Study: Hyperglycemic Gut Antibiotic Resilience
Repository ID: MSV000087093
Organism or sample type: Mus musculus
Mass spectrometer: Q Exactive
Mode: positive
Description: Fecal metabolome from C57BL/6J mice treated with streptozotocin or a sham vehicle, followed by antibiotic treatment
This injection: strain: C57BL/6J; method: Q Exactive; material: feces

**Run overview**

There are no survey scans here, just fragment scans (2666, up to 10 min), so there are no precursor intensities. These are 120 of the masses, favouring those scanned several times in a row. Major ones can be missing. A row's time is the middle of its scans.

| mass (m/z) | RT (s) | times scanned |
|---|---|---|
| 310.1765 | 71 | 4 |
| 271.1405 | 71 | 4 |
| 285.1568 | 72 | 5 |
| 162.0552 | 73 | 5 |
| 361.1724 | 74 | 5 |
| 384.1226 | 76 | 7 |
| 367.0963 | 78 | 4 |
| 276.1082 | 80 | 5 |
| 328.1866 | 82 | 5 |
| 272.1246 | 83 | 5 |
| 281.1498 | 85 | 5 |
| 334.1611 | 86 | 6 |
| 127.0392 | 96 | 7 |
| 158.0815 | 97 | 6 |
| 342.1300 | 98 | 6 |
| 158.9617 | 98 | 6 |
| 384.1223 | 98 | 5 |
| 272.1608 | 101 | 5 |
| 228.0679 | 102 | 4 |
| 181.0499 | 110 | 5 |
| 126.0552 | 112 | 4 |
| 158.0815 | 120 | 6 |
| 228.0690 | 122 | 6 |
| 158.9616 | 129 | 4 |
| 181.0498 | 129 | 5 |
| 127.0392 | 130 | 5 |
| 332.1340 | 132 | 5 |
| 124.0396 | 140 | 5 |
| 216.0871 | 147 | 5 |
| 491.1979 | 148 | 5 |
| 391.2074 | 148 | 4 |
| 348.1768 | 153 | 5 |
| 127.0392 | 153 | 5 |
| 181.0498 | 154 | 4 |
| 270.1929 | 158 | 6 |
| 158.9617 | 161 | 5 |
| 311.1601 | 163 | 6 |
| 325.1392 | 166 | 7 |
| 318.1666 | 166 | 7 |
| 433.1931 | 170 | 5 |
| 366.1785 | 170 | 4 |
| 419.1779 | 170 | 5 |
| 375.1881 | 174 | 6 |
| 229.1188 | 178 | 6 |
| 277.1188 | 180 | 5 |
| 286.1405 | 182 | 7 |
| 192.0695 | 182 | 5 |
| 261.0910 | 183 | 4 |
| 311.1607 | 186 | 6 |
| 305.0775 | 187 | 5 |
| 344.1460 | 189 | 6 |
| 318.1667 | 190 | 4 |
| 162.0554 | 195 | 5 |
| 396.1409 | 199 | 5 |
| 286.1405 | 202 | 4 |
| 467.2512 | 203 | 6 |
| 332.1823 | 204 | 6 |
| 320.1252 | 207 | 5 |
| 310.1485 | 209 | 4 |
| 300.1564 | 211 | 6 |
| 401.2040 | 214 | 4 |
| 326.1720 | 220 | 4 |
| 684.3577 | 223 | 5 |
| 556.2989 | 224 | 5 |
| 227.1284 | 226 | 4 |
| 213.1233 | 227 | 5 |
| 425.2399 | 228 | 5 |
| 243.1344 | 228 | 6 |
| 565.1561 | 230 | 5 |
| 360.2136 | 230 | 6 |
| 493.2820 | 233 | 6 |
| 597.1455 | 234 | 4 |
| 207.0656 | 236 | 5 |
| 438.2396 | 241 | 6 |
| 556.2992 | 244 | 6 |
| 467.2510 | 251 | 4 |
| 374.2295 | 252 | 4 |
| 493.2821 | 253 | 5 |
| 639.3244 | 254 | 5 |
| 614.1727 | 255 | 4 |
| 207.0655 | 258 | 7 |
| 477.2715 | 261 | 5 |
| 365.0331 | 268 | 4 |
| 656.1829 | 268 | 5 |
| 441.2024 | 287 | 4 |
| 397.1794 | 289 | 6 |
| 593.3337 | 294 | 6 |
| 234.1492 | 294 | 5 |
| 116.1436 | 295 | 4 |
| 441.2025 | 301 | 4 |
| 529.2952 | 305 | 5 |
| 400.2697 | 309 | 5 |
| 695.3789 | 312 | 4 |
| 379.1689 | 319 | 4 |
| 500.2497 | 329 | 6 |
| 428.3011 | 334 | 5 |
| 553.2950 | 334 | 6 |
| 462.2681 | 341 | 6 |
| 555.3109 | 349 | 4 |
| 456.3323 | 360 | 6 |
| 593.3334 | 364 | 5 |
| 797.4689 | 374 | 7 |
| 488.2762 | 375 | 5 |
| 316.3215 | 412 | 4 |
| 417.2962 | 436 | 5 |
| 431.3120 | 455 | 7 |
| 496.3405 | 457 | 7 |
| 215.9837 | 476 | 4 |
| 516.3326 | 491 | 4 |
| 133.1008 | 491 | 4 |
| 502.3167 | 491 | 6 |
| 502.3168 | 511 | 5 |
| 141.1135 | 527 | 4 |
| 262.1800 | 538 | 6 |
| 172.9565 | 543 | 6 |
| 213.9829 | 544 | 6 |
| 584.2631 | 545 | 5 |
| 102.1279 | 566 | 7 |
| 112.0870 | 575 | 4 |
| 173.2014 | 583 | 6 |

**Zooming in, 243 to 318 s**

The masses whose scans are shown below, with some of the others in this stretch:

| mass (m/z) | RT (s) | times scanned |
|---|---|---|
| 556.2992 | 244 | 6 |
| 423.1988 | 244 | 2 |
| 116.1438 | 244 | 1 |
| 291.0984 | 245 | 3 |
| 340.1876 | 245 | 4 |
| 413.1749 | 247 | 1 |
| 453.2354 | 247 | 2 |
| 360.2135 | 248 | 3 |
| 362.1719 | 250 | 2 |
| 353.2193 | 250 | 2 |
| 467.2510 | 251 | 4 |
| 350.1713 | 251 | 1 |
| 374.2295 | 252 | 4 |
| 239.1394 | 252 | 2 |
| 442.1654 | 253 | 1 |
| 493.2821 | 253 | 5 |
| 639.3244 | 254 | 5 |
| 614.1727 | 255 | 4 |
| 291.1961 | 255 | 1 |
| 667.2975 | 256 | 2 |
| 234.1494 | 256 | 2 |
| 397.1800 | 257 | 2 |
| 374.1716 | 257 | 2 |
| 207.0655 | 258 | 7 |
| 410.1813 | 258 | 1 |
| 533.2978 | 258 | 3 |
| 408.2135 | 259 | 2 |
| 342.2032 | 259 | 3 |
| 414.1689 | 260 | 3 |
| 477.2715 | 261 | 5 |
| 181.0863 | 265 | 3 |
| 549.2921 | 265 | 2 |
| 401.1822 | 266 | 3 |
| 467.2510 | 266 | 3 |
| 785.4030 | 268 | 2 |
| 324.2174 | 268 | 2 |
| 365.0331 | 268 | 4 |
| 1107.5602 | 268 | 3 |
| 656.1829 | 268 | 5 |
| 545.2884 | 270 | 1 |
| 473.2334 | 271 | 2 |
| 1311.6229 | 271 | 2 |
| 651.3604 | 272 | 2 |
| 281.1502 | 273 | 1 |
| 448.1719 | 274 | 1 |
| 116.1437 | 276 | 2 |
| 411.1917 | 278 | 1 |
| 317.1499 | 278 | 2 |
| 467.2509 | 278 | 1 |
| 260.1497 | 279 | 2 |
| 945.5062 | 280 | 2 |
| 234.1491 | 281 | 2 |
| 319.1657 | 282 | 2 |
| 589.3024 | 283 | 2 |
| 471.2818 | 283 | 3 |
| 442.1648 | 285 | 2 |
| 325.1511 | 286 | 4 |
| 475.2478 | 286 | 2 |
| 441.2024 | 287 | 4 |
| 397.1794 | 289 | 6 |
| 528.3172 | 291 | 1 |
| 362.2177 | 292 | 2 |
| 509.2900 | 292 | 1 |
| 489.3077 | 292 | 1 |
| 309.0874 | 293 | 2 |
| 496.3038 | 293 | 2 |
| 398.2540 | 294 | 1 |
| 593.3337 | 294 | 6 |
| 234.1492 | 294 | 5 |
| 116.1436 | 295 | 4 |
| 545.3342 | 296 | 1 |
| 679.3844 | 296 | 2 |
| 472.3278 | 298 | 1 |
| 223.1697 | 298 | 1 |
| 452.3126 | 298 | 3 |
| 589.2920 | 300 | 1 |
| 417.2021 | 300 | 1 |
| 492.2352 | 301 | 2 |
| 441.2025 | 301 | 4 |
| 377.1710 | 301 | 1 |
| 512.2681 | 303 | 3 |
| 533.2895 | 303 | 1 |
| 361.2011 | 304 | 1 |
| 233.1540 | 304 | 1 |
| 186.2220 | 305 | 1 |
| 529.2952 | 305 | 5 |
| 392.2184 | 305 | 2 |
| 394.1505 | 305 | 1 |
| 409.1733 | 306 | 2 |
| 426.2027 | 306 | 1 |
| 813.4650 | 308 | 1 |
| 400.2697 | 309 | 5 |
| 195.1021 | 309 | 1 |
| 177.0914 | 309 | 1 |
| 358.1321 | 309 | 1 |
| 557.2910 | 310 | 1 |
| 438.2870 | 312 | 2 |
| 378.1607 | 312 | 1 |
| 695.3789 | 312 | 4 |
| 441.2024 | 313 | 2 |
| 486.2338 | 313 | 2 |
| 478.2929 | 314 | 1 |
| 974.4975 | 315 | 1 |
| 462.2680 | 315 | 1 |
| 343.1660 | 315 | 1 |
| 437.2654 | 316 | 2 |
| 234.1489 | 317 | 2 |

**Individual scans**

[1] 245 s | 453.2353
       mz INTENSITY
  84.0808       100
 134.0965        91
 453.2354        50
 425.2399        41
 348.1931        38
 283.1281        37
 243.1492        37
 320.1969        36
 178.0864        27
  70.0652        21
Neutral losses: CO to 425.2399. Formula candidates: C21H33N4O7+ 0.55. Top candidate: [M+H]+ of C21H32N4O7. If C21H33N4O7+: assigned ions: 425.2399 C20H33N4O6+, 320.1969 C17H26N3O3+, 283.1281 C13H19N2O5+, 243.1492 C15H19N2O+, 178.0864 C10H12NO2+, 134.0965 C9H12N+, 84.0808 C5H10N+, 70.0652 C4H8N+. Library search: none.

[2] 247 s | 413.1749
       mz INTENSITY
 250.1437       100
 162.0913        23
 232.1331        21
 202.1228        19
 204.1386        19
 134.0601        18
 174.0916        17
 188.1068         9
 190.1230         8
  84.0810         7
Formula candidates: C19H29N2O6S+ 0.64. Top candidate: [M+H]+ of C19H28N2O6S. If C19H29N2O6S+: fragments: 250.1437 C14H20NO3+, 232.1331 C14H18NO2+, 204.1386 C13H18NO+, 202.1228 C13H16NO+, 190.1230 C12H16NO+, 188.1068 C12H14NO+, 174.0916 C11H12NO+, 162.0913 C10H12NO+, 134.0601 C8H8NO+, 84.0810 C5H10N+. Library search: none.

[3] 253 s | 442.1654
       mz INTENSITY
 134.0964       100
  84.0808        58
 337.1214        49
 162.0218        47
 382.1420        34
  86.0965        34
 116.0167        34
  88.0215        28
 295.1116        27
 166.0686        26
Likely formula C19H27N3O7S ([M+H]+, ion C19H28N3O7S+). This scan alone may not settle the call.
Fragment ions:
m/z 382.1420 C17H24N3O5S+ loss of C2H4O2
m/z 337.1214 C16H21N2O4S+
m/z 295.1116 C14H19N2O3S+
m/z 166.0686 C9H12NS+
m/z 162.0218 C5H8NO3S+
m/z 134.0964 C9H12N+
m/z 116.0167 C4H6NOS+
m/z 88.0215 C3H6NS+
m/z 86.0965 C5H12N+
m/z 84.0808 C5H10N+

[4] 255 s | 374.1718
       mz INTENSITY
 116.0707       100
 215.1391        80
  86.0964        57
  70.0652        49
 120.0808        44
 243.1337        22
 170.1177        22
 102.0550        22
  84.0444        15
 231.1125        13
Tentatively O=C1CCC(C(=O)NC(Cc2ccccc2)C(=O)N2CCCC2C(=O)O)N1 or a related isomer (C19H23N3O5, [M+H]+). This scan alone may not settle the call.
Fragment ions:
m/z 243.1337 C11H19N2O4+
m/z 231.1125 C13H15N2O2+
m/z 215.1391 C10H19N2O3+
m/z 170.1177 C9H16NO2+
m/z 120.0808 C8H10N+
m/z 116.0707 C5H10NO2+
m/z 102.0550 C4H8NO2+
m/z 86.0964 C5H12N+
m/z 84.0444 C4H6NO+
m/z 70.0652 C4H8N+

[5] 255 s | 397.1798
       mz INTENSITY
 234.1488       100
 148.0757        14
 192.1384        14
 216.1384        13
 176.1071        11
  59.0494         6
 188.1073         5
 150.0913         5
Tentative composition C19H29N2O5S+.
Fragment ions:
m/z 234.1488 C14H20NO2+
m/z 216.1384 C14H18NO+
m/z 192.1384 C12H18NO+
m/z 188.1073 C12H14NO+
m/z 176.1071 C11H14NO+
m/z 150.0913 C9H12NO+
m/z 148.0757 C9H10NO+
m/z 59.0494 C3H7O+

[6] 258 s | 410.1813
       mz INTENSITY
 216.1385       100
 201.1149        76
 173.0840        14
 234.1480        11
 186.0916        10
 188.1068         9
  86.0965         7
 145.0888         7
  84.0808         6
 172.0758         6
Tentative composition C20H28NO8+. This scan alone may not settle the call.
Fragment ions:
m/z 234.1480 C14H20NO2+
m/z 216.1385 C14H18NO+
m/z 201.1149 C13H15NO+•
m/z 188.1068 C12H14NO+
m/z 186.0916 C12H12NO+
m/z 173.0840 C11H11NO+•
m/z 172.0758 C11H10NO+

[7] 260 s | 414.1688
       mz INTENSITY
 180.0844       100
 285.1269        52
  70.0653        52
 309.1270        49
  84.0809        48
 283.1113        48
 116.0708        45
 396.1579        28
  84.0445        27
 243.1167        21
Neutral losses: H2O to 396.1579, C5H7NO3 to 285.1269. By mass alone: 116.0708 C5H10NO2+, 84.0809 C5H10N+, 84.0445 C4H6NO+, 70.0653 C4H8N+. Formula candidates: C18H28N3O6S+ 0.09. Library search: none.

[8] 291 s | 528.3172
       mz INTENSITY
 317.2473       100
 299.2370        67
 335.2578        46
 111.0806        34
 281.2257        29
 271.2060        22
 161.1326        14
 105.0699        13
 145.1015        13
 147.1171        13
Likely formula C27H42O9 ([M+NH4]+, ion C27H46NO9+). Likely class: Steroids and steroid derivatives.
Possible structures for C27H42O9 [M+NH4]+ (probability):
17alpha-hydroxypregnanolone glucuronide, CC(=O)C1(O)CCC2C3CCC4CC(OC5OC(C(=O)O)C(O)C(O)C5O)CCC4(C)C3CCC21C (0.10)
not listed (0.90)
Fragment ions:
m/z 335.2578 C21H35O3+
m/z 317.2473 C21H33O2+
m/z 299.2370 C21H31O+
m/z 281.2257 C21H29+
m/z 271.2060 C19H27O+
m/z 161.1326 C12H17+
m/z 147.1171 C11H15+
m/z 145.1015 C11H13+
m/z 111.0806 C7H11O+
m/z 105.0699 C8H9+

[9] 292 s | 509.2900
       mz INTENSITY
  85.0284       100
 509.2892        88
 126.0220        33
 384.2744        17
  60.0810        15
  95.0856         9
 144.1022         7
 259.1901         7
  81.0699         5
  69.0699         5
Likely formula C23H44N2O8S ([M+H]+, ion C23H45N2O8S+). Likely class: Fatty Acyls.
Possible structures for C23H44N2O8S [M+H]+ (probability):
C[N+](C)(C)CC(CC(=O)[O-])OC(=O)CCCCCCCCCCCCC(=O)NCCS(=O)(=O)O (in silico) (0.22)
not listed (0.78)
Fragment ions:
m/z 509.2892 precursor
m/z 384.2744 C21H38NO5+
m/z 259.1901 C14H27O4+
m/z 144.1022 C7H14NO2+
m/z 126.0220 C2H8NO3S+
m/z 95.0856 C7H11+
m/z 85.0284 C4H5O2+
m/z 81.0699 C6H9+
m/z 69.0699 C5H9+
m/z 60.0810 C3H10N+

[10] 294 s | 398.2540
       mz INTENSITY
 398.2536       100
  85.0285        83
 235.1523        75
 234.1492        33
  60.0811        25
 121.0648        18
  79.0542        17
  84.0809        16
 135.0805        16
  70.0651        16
acylcarnitine; CAR 14:3;O2; C21H35NO6; [M+H]+.
Fragment ions:
m/z 398.2536 precursor
m/z 234.1492 C14H20NO2+
m/z 135.0805 C9H11O+
m/z 121.0648 C8H9O+
m/z 85.0285 C4H5O2+
m/z 84.0809 C5H10N+
m/z 79.0542 C6H7+
m/z 70.0651 C4H8N+
m/z 60.0811 C3H10N+

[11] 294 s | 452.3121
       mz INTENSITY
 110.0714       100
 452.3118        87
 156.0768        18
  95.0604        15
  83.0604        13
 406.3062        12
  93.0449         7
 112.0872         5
Likely formula C24H41N3O5 ([M+H]+, ion C24H42N3O5+). Likely class: Carboxylic acids and derivatives.
Possible structures for C24H41N3O5 [M+H]+ (probability):
O=C(O)CCCCCCCCCCCCCCCCC(=O)NC(Cc1cnc[nH]1)C(=O)O (in silico) (0.09)
O=C(CCCCCCCC1OC1CCCCCCCCO)NC(Cc1cnc[nH]1)C(=O)O (in silico) (0.05)
not listed (0.86)
Fragment ions:
m/z 452.3118 precursor
m/z 406.3062 C23H40N3O3+ loss of CH2O2
m/z 156.0768 C6H10N3O2+
m/z 112.0872 C5H10N3+
m/z 110.0714 C5H8N3+
m/z 95.0604 C5H7N2+
m/z 93.0449 C5H5N2+
m/z 83.0604 C4H7N2+

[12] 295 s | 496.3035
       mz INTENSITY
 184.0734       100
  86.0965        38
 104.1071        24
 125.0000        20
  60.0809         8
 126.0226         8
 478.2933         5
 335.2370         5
[M+H]+ of PC 15:0, C23H46NO8P.
Fragment ions:
m/z 478.2933 C23H45NO7P+ loss of H2O
m/z 184.0734 C5H15NO4P+
m/z 125.0000 C2H6O4P+
m/z 104.1071 C5H14NO+
m/z 86.0965 C5H12N+
m/z 60.0809 C3H10N+

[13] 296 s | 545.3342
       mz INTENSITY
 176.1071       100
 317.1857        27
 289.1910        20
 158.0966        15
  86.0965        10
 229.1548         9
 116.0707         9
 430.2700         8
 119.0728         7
Likely formula C29H44N4O6 ([M+H]+, ion C29H45N4O6+).
Fragment ions:
m/z 430.2700 C24H36N3O4+
m/z 317.1857 C18H25N2O3+
m/z 289.1910 C17H25N2O2+
m/z 229.1548 C11H21N2O3+
m/z 176.1071 C11H14NO+
m/z 158.0966 C11H12N+
m/z 116.0707 C5H10NO2+
m/z 86.0965 C5H12N+

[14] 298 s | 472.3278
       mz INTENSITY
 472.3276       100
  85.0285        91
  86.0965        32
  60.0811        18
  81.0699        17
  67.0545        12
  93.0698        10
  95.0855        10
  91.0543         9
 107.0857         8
A weak lead: CAR 18:2;O3, C25H45NO7, [M+H]+.
Fragment ions:
m/z 472.3276 precursor
m/z 107.0857 C8H11+
m/z 95.0855 C7H11+
m/z 93.0698 C7H9+
m/z 91.0543 C7H7+
m/z 86.0965 C5H12N+
m/z 85.0285 C4H5O2+
m/z 81.0699 C6H9+
m/z 67.0545 C5H7+
m/z 60.0811 C3H10N+

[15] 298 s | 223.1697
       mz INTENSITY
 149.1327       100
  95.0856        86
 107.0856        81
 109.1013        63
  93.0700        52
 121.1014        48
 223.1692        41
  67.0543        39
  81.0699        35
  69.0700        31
Composition C14H23O2+; not identified further.
Fragment ions:
m/z 223.1692 precursor
m/z 149.1327 C11H17+ loss of C3H6O2
m/z 121.1014 C9H13+
m/z 109.1013 C8H13+
m/z 107.0856 C8H11+
m/z 95.0856 C7H11+
m/z 93.0700 C7H9+
m/z 81.0699 C6H9+
m/z 69.0700 C5H9+
m/z 67.0543 C5H7+

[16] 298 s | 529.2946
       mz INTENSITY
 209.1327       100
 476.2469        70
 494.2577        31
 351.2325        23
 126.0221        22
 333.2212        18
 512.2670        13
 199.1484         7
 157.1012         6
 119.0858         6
Likely formula C26H41NO7S ([M+NH4]+, ion C26H45N2O7S+). Likely class: Steroids and steroid derivatives.
Possible structures for C26H41NO7S [M+NH4]+ (probability):
CC(CCC(=O)NCCS(=O)(=O)O)C1CCC2C3C(=O)CC4CC(=O)CCC4(C)C3CC(O)C12C (in silico) (0.13)
not listed (0.87)
Fragment ions:
m/z 512.2670 C26H42NO7S+ loss of NH3
m/z 494.2577 C26H40NO6S+ loss of H2O + NH3
m/z 476.2469 C26H38NO5S+ loss of 2 H2O + NH3
m/z 199.1484 C15H19+
m/z 157.1012 C12H13+
m/z 126.0221 C2H8NO3S+
m/z 119.0858 C9H11+

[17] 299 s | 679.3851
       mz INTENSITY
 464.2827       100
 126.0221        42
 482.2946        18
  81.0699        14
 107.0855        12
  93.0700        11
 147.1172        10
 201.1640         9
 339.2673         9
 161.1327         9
Likely formula C32H55NO11S ([M+NH4]+, ion C32H59N2O11S+).
Possible structures for C32H55NO11S [M+NH4]+ (probability):
CC(CCC(=O)NCCS(=O)(=O)O)C1CCC2C3C(O)CC4CC(OC5OC(CO)C(O)C(O)C5O)CCC4(C)C3CCC12C (in silico) (0.09)
CC(CCC(=O)NCCS(=O)(=O)O)C1CCC2C3C(OC4OC(CO)C(O)C(O)C4O)CC4CC(O)CCC4(C)C3CCC12C (in silico) (0.03)
not listed (0.88)
Fragment ions:
m/z 339.2673 C24H35O+
m/z 201.1640 C15H21+
m/z 161.1327 C12H17+
m/z 147.1172 C11H15+
m/z 126.0221 C2H8NO3S+
m/z 107.0855 C8H11+
m/z 93.0700 C7H9+
m/z 81.0699 C6H9+

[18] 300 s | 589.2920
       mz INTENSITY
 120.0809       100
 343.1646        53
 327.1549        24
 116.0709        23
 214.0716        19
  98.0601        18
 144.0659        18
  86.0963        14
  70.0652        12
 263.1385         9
By mass alone: 144.0659 C6H10NO3+, 120.0809 C8H10N+, 116.0709 C5H10NO2+, 98.0601 C5H8NO+, 86.0963 C5H12N+, 70.0652 C4H8N+. Formula candidates: C34H41N2O7+ 0.20. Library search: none.

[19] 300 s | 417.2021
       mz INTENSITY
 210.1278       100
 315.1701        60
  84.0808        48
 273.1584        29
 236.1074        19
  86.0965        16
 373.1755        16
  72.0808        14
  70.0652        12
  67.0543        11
Tentative composition C22H29N2O6+.
Fragment ions:
m/z 373.1755 C20H25N2O5+ loss of C2H4O
m/z 315.1701 C18H23N2O3+
m/z 236.1074 C16H14NO+
m/z 210.1278 C15H16N+
m/z 86.0965 C5H12N+
m/z 84.0808 C5H10N+
m/z 72.0808 C4H10N+
m/z 70.0652 C4H8N+
m/z 67.0543 C5H7+

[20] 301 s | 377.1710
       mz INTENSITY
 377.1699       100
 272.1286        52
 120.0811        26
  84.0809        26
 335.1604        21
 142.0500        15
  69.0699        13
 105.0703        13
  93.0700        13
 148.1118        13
Neutral losses: C2H2O to 335.1604. Formula candidates: C19H25N2O6+ 0.71. Top candidate: [M+H]+ of C19H24N2O6. If C19H25N2O6+: fragment formulas: 335.1604 C17H23N2O5+, 272.1286 C16H18NO3+, 148.1118 C10H14N+, 142.0500 C6H8NO3+, 120.0811 C8H10N+, 105.0703 C8H9+, 93.0700 C7H9+, 84.0809 C5H10N+, 69.0699 C5H9+. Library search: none.

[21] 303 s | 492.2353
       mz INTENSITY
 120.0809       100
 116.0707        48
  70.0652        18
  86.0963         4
Composition C24H34N3O8+; not identified further.
Fragment ions:
m/z 120.0809 C8H10N+
m/z 116.0707 C5H10NO2+
m/z 86.0963 C5H12N+
m/z 70.0652 C4H8N+

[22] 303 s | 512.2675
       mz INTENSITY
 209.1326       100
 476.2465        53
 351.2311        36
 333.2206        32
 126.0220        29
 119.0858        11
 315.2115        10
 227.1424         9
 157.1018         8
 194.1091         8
Appears at about the same time as scan 16, and together they fit one molecule, C26H41NO7S, as [M+NH4]+ there and [M+H]+ here. So this ion is probably C26H42NO7S+.
Fragment ions:
m/z 476.2465 C26H38NO5S+ loss of 2 H2O
m/z 351.2311 C24H31O2+
m/z 333.2206 C24H29O+
m/z 315.2115 C24H27+
m/z 227.1424 C16H19O+
m/z 209.1326 C16H17+
m/z 157.1018 C12H13+
m/z 126.0220 C2H8NO3S+
m/z 119.0858 C9H11+

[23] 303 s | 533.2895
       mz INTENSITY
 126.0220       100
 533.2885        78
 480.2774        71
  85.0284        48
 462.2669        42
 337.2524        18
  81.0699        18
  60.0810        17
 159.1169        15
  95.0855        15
By mass alone: 159.1169 C12H15+, 95.0855 C7H11+, 85.0284 C4H5O2+, 81.0699 C6H9+, 60.0810 C3H10N+. No confident formula. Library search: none.

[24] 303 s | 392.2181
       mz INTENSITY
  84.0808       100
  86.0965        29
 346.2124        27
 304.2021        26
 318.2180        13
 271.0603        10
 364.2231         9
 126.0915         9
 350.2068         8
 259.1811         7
Tentative composition C20H30N3O5+.
Fragment ions:
m/z 364.2231 C19H30N3O4+ loss of CO
m/z 350.2068 C18H28N3O4+ loss of C2H2O
m/z 346.2124 C19H28N3O3+ loss of CH2O2
m/z 318.2180 C18H28N3O2+ loss of C2H2O3
m/z 304.2021 C17H26N3O2+ loss of C3H4O3
m/z 259.1811 C16H23N2O+
m/z 126.0915 C7H12NO+
m/z 86.0965 C5H12N+
m/z 84.0808 C5H10N+

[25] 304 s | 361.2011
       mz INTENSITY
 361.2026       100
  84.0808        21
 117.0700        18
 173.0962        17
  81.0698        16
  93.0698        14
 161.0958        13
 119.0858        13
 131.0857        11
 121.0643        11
By mass alone: 131.0857 C10H11+, 119.0858 C9H11+, 117.0700 C9H9+, 93.0698 C7H9+, 84.0808 C5H10N+, 81.0698 C6H9+. No confident formula. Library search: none.

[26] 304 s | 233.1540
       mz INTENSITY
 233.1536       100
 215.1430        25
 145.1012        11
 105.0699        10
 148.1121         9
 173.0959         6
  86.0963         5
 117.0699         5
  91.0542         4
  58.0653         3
The ion is best explained as C15H21O2+.
Fragment ions:
m/z 233.1536 precursor
m/z 215.1430 C15H19O+ loss of H2O
m/z 173.0959 C12H13O+ loss of C3H8O
m/z 145.1012 C11H13+ loss of C4H8O2
m/z 117.0699 C9H9+
m/z 105.0699 C8H9+
m/z 91.0542 C7H7+

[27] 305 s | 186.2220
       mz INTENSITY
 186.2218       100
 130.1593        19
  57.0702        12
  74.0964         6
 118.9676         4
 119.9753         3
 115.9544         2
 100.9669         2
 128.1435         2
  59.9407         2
Composition C12H28N+; not identified further.
Fragment ions:
m/z 186.2218 precursor
m/z 130.1593 C8H20N+ loss of C4H8
m/z 128.1435 C8H18N+ loss of C4H10
m/z 74.0964 C4H12N+
m/z 57.0702 C4H9+

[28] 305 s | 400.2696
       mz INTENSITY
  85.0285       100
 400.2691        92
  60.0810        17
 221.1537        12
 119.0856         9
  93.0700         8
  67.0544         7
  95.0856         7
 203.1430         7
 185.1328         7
Level 3: CAR 14:2;O2 | C21H37NO6 | [M+H]+.
Fragment ions:
m/z 400.2691 precursor
m/z 221.1537 C14H21O2+
m/z 203.1430 C14H19O+
m/z 185.1328 C14H17+
m/z 119.0856 C9H11+
m/z 95.0856 C7H11+
m/z 93.0700 C7H9+
m/z 85.0285 C4H5O2+
m/z 67.0544 C5H7+
m/z 60.0810 C3H10N+

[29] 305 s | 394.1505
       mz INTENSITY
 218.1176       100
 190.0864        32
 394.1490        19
Composition C19H24NO8+; not identified further.
Fragment ions:
m/z 394.1490 precursor
m/z 218.1176 C13H16NO2+
m/z 190.0864 C11H12NO2+

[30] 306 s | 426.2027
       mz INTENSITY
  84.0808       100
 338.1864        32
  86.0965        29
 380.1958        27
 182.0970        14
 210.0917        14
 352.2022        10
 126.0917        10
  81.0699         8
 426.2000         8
Composition C23H28N3O5+; not identified further.
Fragment ions:
m/z 426.2000 precursor
m/z 380.1958 C22H26N3O3+ loss of CH2O2
m/z 352.2022 C21H26N3O2+ loss of C2H2O3
m/z 338.1864 C20H24N3O2+ loss of C3H4O3
m/z 210.0917 C14H12NO+
m/z 182.0970 C13H12N+
m/z 126.0917 C7H12NO+
m/z 86.0965 C5H12N+
m/z 84.0808 C5H10N+
m/z 81.0699 C6H9+

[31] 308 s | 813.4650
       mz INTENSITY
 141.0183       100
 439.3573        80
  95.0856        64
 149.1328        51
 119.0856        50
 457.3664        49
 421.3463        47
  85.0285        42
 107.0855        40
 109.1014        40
By mass alone: 149.1328 C11H17+, 141.0183 C6H5O4+, 119.0856 C9H11+, 109.1014 C8H13+, 107.0855 C8H11+, 95.0856 C7H11+, 85.0285 C4H5O2+. No confident formula. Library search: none.

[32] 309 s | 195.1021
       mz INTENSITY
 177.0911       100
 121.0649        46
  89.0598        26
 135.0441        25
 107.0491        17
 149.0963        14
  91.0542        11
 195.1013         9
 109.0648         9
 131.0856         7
Composition C11H15O3+; not identified further.
Fragment ions:
m/z 195.1013 precursor
m/z 177.0911 C11H13O2+ loss of H2O
m/z 149.0963 C10H13O+ loss of CH2O2
m/z 135.0441 C8H7O2+ loss of C3H8O
m/z 131.0856 C10H11+ loss of CH2O2 + H2O
m/z 121.0649 C8H9O+ loss of C3H6O2
m/z 109.0648 C7H9O+ loss of C4H6O2
m/z 107.0491 C7H7O+ loss of C4H8O2
m/z 91.0542 C7H7+

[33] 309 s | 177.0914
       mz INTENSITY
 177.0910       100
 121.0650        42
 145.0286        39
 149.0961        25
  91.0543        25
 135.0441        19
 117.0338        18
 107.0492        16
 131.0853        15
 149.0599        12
Composition C11H13O2+; not identified further.
Fragment ions:
m/z 177.0910 precursor
m/z 149.0961 C10H13O+ loss of CO
m/z 149.0599 C9H9O2+ loss of C2H4
m/z 135.0441 C8H7O2+ loss of C3H6
m/z 131.0853 C10H11+ loss of CH2O2
m/z 121.0650 C8H9O+ loss of C3H4O
m/z 117.0338 C8H5O+ loss of C3H8O
m/z 107.0492 C7H7O+ loss of C4H6O
m/z 91.0543 C7H7+ loss of C4H6O2

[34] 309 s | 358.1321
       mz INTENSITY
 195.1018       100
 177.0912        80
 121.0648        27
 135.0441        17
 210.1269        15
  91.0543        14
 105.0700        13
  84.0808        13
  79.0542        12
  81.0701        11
Tentative composition C16H24NO6S+.
Fragment ions:
m/z 210.1269 C15H16N+
m/z 195.1018 C11H15O3+
m/z 177.0912 C11H13O2+
m/z 135.0441 C8H7O2+
m/z 121.0648 C8H9O+
m/z 105.0700 C8H9+
m/z 91.0543 C7H7+
m/z 84.0808 C5H10N+
m/z 81.0701 C6H9+
m/z 79.0542 C6H7+

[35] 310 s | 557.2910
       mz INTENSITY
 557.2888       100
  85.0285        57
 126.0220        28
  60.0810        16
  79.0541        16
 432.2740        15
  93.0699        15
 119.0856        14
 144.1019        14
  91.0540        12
Tentative composition C27H45N2O8S+.
Possible structures for C27H44N2O8S [M+H]+ (probability):
C[N+](C)(C)CC(CC(=O)[O-])OC(=O)CCCCC=CCC=CCC=CCC=CCC(=O)NCCS(=O)(=O)O (in silico) (0.12)
not listed (0.88)
Fragment ions:
m/z 557.2888 precursor
m/z 432.2740 C25H38NO5+
m/z 144.1019 C7H14NO2+
m/z 126.0220 C2H8NO3S+
m/z 119.0856 C9H11+
m/z 93.0699 C7H9+
m/z 91.0540 C7H7+
m/z 85.0285 C4H5O2+
m/z 79.0541 C6H7+
m/z 60.0810 C3H10N+

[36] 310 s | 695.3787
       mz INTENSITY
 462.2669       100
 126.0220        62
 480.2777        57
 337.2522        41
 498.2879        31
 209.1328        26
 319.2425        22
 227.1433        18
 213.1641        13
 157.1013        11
Composition C32H59N2O12S+; not identified further. Likely class: Steroids and steroid derivatives.
Fragment ions:
m/z 498.2879 C26H44NO6S+
m/z 227.1433 C16H19O+
m/z 213.1641 C16H21+
m/z 157.1013 C12H13+
m/z 126.0220 C2H8NO3S+

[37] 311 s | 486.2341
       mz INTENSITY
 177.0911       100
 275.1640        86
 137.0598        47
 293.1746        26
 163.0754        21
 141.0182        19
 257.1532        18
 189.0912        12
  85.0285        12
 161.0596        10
Likely formula C23H32O10 ([M+NH4]+, ion C23H36NO10+).
Fragment ions:
m/z 293.1746 C17H25O4+
m/z 275.1640 C17H23O3+
m/z 257.1532 C17H21O2+
m/z 189.0912 C12H13O2+
m/z 177.0911 C11H13O2+
m/z 163.0754 C10H11O2+
m/z 161.0596 C10H9O2+
m/z 141.0182 C6H5O4+
m/z 137.0598 C8H9O2+
m/z 85.0285 C4H5O2+

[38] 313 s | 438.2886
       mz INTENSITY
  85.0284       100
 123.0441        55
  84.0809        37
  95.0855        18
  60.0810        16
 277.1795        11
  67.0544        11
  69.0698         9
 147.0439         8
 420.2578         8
By mass alone: 123.0441 C7H7O2+, 95.0855 C7H11+, 85.0284 C4H5O2+, 84.0809 C5H10N+, 69.0698 C5H9+, 67.0544 C5H7+, 60.0810 C3H10N+. Formula candidates: C21H44NO6S+ 0.50. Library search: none.

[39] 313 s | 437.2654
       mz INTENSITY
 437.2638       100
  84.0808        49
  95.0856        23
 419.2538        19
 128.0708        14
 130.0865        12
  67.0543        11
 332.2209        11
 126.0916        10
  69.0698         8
Tentative composition C23H37N2O6+.
Fragment ions:
m/z 437.2638 precursor
m/z 419.2538 C23H35N2O5+ loss of H2O
m/z 332.2209 C20H30NO3+
m/z 130.0865 C6H12NO2+
m/z 128.0708 C6H10NO2+
m/z 126.0916 C7H12NO+
m/z 95.0856 C7H11+
m/z 84.0808 C5H10N+
m/z 69.0698 C5H9+
m/z 67.0543 C5H7+

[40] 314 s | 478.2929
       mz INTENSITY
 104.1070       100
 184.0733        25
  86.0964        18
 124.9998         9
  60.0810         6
Likely formula C23H44NO7P ([M+H]+, ion C23H45NO7P+). Likely class: Glycerophospholipids.
Fragment ions:
m/z 184.0733 C5H15NO4P+
m/z 124.9998 C2H6O4P+
m/z 104.1070 C5H14NO+
m/z 86.0964 C5H12N+
m/z 60.0810 C3H10N+

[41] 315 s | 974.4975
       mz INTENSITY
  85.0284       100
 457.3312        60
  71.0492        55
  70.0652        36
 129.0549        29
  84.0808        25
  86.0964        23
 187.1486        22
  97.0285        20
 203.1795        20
Composition C47H76NO20+; not identified further. Likely class: Prenol lipids.
Fragment ions:
m/z 457.3312 C29H45O4+
m/z 203.1795 C15H23+
m/z 187.1486 C14H19+
m/z 129.0549 C6H9O3+
m/z 97.0285 C5H5O2+
m/z 85.0284 C4H5O2+
m/z 71.0492 C4H7O+

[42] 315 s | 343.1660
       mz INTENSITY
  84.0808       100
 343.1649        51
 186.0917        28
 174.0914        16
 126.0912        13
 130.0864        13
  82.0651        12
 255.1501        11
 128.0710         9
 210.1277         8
Composition C19H23N2O4+; not identified further. Likely class: Carboxylic acids and derivatives. May be an in-source fragment.
Fragment ions:
m/z 343.1649 precursor
m/z 255.1501 C16H19N2O+ loss of C3H4O3
m/z 210.1277 C15H16N+
m/z 186.0917 C12H12NO+
m/z 174.0914 C11H12NO+
m/z 130.0864 C6H12NO2+
m/z 128.0710 C6H10NO2+
m/z 126.0912 C7H12NO+
m/z 84.0808 C5H10N+
m/z 82.0651 C5H8N+

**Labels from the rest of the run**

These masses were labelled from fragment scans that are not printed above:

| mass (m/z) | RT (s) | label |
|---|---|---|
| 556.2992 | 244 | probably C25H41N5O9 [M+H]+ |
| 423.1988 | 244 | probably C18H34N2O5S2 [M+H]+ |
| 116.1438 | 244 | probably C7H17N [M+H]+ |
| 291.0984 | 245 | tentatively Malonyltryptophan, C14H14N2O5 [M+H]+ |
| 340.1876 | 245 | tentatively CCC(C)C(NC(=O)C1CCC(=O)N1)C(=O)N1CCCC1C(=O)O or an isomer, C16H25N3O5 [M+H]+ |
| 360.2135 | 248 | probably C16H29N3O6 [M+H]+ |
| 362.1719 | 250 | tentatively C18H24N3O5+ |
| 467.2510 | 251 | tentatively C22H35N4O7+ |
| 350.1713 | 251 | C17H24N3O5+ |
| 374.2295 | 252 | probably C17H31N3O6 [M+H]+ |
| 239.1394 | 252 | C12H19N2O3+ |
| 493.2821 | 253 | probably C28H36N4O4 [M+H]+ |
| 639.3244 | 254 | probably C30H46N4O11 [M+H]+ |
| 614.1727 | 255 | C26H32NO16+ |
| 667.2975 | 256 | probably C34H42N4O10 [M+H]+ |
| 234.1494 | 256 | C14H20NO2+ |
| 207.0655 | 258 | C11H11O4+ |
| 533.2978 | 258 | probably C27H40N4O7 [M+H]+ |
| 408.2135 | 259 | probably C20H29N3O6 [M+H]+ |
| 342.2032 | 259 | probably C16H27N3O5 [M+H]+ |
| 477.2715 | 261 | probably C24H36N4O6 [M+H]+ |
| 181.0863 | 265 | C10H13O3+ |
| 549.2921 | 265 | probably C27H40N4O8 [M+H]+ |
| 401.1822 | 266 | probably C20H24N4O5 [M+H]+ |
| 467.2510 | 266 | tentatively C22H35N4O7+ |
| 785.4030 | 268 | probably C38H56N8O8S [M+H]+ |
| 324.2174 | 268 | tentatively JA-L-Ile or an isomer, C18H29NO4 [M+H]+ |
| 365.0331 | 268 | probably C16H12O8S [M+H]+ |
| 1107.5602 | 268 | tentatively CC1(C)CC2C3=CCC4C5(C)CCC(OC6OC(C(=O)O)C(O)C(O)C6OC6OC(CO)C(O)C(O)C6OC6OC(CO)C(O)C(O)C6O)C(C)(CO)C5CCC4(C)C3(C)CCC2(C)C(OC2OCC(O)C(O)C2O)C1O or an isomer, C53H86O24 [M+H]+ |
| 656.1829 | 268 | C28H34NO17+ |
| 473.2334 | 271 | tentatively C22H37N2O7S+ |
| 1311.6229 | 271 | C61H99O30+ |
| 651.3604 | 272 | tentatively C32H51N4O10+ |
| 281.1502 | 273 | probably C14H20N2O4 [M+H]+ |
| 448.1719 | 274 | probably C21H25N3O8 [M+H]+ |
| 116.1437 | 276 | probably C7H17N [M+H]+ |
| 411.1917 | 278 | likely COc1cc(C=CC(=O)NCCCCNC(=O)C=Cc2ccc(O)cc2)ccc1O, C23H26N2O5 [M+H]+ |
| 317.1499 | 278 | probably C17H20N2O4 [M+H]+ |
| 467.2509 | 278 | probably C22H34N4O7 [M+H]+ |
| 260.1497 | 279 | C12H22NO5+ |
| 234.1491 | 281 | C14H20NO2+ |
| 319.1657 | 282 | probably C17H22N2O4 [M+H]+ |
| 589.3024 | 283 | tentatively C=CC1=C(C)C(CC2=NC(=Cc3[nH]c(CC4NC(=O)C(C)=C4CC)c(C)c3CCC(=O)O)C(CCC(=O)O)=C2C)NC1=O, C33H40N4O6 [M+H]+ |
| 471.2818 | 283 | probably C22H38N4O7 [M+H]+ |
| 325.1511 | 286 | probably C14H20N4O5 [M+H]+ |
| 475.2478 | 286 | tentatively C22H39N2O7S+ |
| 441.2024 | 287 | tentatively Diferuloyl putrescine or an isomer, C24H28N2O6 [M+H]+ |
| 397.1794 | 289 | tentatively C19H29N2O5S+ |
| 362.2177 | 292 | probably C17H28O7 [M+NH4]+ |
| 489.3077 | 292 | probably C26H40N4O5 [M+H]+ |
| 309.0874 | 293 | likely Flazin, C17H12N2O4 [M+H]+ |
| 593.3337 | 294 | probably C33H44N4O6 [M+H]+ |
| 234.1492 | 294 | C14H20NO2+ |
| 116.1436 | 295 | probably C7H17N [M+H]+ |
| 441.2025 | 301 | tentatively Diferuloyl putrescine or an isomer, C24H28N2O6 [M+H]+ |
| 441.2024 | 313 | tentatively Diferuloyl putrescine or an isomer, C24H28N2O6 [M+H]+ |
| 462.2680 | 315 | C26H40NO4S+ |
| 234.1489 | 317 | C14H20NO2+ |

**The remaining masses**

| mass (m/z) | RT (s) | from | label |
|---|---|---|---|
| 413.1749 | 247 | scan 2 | unknown |
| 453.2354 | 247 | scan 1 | unknown |
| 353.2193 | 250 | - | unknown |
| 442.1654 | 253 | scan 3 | probably C19H27N3O7S [M+H]+ |
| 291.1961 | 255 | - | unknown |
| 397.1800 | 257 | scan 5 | tentatively C19H29N2O5S+ |
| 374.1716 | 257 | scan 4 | tentatively O=C1CCC(C(=O)NC(Cc2ccccc2)C(=O)N2CCCC2C(=O)O)N1 or an isomer, C19H23N3O5 [M+H]+ |
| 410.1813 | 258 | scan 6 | tentatively C20H28NO8+ |
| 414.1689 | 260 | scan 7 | unknown |
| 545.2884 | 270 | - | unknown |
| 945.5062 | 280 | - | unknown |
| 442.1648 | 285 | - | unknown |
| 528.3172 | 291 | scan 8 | probably C27H42O9 [M+NH4]+ |
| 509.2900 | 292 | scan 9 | probably C23H44N2O8S [M+H]+ |
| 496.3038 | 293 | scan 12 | PC 15:0, C23H46NO8P [M+H]+ |
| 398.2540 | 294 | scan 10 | CAR 14:3;O2, C21H35NO6 [M+H]+ |
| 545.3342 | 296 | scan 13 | probably C29H44N4O6 [M+H]+ |
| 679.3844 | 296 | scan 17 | probably C32H55NO11S [M+NH4]+ |
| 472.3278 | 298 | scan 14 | tentatively CAR 18:2;O3, C25H45NO7 [M+H]+ |
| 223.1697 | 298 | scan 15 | C14H23O2+ |
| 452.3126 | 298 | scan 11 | probably C24H41N3O5 [M+H]+ |
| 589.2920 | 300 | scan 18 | unknown |
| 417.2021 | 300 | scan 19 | tentatively C22H29N2O6+ |
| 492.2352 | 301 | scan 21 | C24H34N3O8+ |
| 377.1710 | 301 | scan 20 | unknown |
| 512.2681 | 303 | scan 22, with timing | probably [M+H]+ of the molecule that gives 529.2952 (C26H41NO7S) |
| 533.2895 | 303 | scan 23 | unknown |
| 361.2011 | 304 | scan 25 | unknown |
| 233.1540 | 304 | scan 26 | C15H21O2+ |
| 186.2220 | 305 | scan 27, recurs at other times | C12H28N+ (perhaps background, or a peak's tail) |
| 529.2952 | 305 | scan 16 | probably C26H41NO7S [M+NH4]+ |
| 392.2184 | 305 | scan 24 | tentatively C20H30N3O5+ |
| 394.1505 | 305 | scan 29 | C19H24NO8+ |
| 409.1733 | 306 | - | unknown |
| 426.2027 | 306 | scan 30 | C23H28N3O5+ |
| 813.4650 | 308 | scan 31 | unknown |
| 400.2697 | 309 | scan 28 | CAR 14:2;O2, C21H37NO6 [M+H]+ |
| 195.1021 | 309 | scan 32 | C11H15O3+ |
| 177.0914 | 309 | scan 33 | C11H13O2+ |
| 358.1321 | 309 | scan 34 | tentatively C16H24NO6S+ |
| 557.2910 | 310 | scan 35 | tentatively C27H45N2O8S+ |
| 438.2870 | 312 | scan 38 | unknown |
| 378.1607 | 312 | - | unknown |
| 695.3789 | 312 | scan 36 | C32H59N2O12S+ |
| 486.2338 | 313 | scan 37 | probably C23H32O10 [M+NH4]+ |
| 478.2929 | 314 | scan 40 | probably C23H44NO7P [M+H]+ |
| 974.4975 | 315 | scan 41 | C47H76NO20+ |
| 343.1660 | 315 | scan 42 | C19H23N2O4+ |
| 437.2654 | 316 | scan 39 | tentatively C23H37N2O6+ |

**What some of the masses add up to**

- At 305 s, 2 masses probably come from one molecule, C26H41NO7S: 529.2952 [M+NH4]+ and 512.2681 [M+H]+.